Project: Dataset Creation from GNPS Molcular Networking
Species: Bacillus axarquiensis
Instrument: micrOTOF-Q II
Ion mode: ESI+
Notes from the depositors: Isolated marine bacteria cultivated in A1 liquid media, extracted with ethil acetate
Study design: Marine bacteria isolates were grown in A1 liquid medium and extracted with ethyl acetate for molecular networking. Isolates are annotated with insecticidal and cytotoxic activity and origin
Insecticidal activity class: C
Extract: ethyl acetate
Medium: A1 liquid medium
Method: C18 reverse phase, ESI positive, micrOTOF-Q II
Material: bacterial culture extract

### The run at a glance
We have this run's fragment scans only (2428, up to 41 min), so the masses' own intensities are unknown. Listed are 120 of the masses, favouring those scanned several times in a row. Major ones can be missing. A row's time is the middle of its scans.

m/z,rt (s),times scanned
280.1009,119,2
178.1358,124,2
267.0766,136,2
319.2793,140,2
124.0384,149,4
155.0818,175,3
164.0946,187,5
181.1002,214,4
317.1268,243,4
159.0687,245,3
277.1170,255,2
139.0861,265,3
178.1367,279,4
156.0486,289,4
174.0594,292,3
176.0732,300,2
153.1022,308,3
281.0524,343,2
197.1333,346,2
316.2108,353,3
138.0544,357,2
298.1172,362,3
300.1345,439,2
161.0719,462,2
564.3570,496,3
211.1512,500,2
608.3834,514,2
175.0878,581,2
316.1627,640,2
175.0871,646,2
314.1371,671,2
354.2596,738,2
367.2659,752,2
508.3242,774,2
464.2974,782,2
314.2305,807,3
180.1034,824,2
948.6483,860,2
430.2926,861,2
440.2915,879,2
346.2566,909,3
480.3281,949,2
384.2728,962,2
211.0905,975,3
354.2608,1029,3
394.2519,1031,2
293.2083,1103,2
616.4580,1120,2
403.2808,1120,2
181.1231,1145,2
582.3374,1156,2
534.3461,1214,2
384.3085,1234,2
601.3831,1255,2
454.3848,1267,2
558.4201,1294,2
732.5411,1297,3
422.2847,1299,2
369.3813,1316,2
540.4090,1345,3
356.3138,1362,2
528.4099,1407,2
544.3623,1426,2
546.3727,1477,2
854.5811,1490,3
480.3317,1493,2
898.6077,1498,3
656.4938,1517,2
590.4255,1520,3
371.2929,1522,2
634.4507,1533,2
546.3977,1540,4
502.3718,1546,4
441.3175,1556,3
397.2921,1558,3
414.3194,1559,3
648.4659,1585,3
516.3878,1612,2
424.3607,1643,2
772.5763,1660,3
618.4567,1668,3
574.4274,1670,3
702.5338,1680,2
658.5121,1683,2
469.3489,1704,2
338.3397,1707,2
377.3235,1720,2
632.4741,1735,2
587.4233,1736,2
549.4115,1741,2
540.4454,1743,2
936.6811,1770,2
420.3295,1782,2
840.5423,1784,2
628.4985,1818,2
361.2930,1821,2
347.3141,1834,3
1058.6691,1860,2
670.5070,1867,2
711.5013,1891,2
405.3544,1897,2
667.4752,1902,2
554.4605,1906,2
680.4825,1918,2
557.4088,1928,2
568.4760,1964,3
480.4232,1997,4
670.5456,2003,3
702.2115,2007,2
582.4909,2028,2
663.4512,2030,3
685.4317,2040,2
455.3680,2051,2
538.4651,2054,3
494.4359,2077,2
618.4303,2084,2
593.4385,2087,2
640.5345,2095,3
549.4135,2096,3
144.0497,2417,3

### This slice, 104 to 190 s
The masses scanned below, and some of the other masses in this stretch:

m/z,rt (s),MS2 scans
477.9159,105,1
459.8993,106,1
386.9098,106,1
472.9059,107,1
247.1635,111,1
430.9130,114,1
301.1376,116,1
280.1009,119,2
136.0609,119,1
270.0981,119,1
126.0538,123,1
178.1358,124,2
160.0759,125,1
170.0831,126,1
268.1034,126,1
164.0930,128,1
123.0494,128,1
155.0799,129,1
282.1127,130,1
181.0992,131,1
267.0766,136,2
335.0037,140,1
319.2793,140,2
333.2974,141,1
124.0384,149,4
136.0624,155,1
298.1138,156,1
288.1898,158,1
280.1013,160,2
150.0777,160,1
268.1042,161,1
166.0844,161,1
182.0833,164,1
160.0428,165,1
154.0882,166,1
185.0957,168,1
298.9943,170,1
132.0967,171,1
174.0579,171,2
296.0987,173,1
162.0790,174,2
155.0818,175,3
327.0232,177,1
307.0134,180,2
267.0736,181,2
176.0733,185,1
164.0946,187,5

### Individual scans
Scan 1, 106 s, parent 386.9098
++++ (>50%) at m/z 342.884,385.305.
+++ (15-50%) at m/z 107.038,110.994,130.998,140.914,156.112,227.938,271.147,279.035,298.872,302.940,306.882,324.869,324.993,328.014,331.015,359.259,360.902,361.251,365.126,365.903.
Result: Not annotated.

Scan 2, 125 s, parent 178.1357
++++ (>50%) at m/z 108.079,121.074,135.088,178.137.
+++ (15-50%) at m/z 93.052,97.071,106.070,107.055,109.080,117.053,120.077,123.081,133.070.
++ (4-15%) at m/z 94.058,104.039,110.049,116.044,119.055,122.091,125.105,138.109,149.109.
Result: Low-mass fragments fit 123.081 C8H11O+.

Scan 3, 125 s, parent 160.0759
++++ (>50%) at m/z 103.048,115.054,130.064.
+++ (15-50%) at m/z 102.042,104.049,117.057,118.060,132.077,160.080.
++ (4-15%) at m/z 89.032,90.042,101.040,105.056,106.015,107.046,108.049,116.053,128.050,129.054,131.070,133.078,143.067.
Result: Likely formula C10H9NO ([M+H]+, ion C10H10NO+).

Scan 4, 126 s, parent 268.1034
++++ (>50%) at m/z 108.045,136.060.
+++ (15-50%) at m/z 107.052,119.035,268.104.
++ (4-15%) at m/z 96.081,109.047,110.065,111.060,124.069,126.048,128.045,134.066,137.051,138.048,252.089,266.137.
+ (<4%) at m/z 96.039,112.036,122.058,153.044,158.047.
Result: [M+H]+ of C10H13N5O4; a weak lead is Adenosine, Nc1ncnc2c1ncn2C1OC(CO)C(O)C1O or something close to it. Estimated probability 0.55. Class: Purine nucleosides.
Candidates for C10H13N5O4 [M+H]+, with the chance of each: Adenosine, Nc1ncnc2c1ncn2C1OC(CO)C(O)C1O: 10%; 2-(hydroxymethyl)-5-(2-imino-1H-purin-9-yl)oxolane-3,4-diol, N=c1nc2c(c[nH]1)ncn2C1OC(CO)C(O)C1O: 6%; none of these: 84%
Fragment ions: 96.081 C6H10N+ (C4H4N4O4 lost); 108.045 C6H6NO+ (C4H8N4O3 lost); 128.045 C4H6N3O2+ (C6H8N2O2 lost); 268.104 C10H14N5O4+ (precursor)

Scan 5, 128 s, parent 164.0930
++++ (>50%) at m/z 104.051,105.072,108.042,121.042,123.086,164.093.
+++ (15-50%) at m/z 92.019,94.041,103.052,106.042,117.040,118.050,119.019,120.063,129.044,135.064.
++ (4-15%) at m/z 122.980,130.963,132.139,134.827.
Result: Tentative composition C7H10N5+. This scan alone may not settle the call. Some main peaks are unassigned, so the spectrum may be mixed.

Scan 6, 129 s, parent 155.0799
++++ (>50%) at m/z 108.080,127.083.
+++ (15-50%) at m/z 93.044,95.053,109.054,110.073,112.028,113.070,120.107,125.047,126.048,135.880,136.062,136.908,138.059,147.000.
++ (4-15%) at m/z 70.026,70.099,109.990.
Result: Tentative composition C7H11N2O2+. This scan alone may not settle the call.

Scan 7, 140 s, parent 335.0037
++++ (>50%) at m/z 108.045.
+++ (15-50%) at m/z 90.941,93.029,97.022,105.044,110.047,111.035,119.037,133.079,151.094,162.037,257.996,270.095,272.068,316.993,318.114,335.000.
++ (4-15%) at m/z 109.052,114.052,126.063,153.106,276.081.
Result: Losses from the precursor: H2O to 316.993. Formula candidates: C10H11F3KN2O3S+ 0.10.

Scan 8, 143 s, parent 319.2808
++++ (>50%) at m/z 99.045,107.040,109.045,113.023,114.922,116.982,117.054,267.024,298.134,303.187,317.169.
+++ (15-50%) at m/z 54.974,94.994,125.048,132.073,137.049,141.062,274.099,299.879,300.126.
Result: Low-mass fragments fit 117.054 C5H9O3+, 113.023 C5H5O3+.

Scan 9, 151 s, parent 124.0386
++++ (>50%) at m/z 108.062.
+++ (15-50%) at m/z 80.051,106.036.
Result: Tentative composition C6H6NO2+. Some main peaks are unassigned, so the spectrum may be mixed.

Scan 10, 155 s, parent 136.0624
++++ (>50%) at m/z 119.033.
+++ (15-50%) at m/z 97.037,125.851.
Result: Tentative composition C5H6N5+. Estimated probability 0.60.
Fragment ions: 119.033 C5H3N4+ (NH3 lost)

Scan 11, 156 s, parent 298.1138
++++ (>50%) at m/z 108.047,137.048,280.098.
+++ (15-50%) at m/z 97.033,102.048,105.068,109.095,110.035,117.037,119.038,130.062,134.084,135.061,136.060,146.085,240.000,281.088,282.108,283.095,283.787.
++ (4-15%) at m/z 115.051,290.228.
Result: Losses from the precursor: NH3 to 281.088, C6H10O5 to 136.060.

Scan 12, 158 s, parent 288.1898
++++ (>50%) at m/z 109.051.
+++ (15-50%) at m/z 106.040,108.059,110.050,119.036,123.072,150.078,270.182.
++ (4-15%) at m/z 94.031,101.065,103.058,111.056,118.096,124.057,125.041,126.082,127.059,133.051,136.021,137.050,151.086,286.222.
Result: Losses from the precursor: H2O to 270.182. Low-mass fragments fit 118.096 C4H12N3O+.

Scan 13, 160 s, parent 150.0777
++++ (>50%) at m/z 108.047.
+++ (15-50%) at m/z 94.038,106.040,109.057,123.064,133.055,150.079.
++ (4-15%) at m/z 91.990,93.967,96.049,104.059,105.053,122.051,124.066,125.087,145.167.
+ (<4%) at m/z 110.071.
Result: Ion formula C6H8N5+; adduct and structure open. Some main peaks are unassigned, so the spectrum may be mixed.

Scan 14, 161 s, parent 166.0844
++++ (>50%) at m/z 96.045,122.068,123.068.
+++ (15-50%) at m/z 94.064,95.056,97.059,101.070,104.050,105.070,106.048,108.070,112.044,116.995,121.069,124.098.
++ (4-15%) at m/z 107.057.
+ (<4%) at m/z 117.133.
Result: Unassigned.

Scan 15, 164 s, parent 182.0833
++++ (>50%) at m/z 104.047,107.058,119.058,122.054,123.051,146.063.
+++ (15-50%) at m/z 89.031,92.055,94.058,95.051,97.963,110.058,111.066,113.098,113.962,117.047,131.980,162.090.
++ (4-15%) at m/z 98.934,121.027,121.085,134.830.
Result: Losses from the precursor: 2 H2O to 146.063.

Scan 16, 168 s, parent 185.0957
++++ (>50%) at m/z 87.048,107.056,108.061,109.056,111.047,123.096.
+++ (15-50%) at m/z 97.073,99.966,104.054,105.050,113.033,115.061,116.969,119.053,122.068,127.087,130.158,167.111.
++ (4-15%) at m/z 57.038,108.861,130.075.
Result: No annotation.

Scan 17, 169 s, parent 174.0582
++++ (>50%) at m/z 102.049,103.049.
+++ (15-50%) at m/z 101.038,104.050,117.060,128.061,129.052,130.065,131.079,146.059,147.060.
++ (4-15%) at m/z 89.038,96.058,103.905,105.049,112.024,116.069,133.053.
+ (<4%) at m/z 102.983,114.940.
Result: Low-mass fragments fit 116.069 C5H10NO2+.

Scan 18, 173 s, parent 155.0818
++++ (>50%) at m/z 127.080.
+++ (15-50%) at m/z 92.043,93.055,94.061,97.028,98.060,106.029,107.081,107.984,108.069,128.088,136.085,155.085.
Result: Tentative composition C7H11N2O2+. This scan alone may not settle the call. Some main peaks are unassigned, so the spectrum may be mixed.

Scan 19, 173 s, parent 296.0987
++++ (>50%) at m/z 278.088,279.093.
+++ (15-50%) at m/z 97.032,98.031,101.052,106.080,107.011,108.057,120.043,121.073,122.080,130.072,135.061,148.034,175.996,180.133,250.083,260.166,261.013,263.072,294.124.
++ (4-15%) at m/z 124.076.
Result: Losses from the precursor: H2O to 278.088. Low-mass fragments fit 122.080 C4H12NO3+.

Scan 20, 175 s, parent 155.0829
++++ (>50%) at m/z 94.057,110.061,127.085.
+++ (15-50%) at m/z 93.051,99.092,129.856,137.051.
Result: Losses from the precursor: CH3NO to 110.061. Low-mass fragments fit 99.092 C5H11N2+.

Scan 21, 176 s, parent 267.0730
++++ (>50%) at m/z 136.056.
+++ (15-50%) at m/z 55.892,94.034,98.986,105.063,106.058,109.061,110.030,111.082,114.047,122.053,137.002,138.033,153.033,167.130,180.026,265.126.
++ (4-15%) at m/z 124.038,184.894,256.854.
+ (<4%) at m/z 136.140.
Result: Losses from the precursor: C5H7NO3 to 138.033. Low-mass fragments fit 111.082 C7H11O+.

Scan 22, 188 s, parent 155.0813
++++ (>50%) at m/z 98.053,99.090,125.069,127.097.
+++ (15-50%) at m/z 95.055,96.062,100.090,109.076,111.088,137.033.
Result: Losses from the precursor: CH2O2 to 109.076. Low-mass fragments fit 99.090 C5H11N2+.

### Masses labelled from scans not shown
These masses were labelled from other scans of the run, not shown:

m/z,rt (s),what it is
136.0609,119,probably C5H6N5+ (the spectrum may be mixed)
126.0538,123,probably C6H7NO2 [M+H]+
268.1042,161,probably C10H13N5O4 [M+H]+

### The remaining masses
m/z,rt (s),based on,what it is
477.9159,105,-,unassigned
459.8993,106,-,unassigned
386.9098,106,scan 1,unassigned
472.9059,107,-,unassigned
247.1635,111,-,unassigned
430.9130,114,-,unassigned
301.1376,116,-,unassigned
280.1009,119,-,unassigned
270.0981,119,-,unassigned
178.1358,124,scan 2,unassigned
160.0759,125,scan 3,probably C10H9NO [M+H]+
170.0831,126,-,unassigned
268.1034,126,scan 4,"tentatively Adenosine or an isomer, C10H13N5O4 [M+H]+"
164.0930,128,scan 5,tentatively C7H10N5+ (the spectrum may be mixed)
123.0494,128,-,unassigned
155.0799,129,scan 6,tentatively C7H11N2O2+
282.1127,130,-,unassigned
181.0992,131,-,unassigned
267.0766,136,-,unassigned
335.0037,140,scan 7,unassigned
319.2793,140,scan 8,unassigned
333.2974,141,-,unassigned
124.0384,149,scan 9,tentatively C6H6NO2+ (the spectrum may be mixed)
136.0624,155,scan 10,tentatively C5H6N5+
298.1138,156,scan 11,unassigned
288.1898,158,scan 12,unassigned
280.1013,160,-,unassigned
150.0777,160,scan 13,probably C6H8N5+ (the spectrum may be mixed)
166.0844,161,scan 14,unassigned
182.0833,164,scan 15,unassigned
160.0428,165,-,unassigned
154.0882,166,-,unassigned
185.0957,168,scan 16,unassigned
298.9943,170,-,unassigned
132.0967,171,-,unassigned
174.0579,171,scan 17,unassigned
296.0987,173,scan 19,unassigned
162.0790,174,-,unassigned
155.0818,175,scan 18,tentatively C7H11N2O2+ (the spectrum may be mixed)
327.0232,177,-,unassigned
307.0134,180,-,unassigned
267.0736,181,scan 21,unassigned
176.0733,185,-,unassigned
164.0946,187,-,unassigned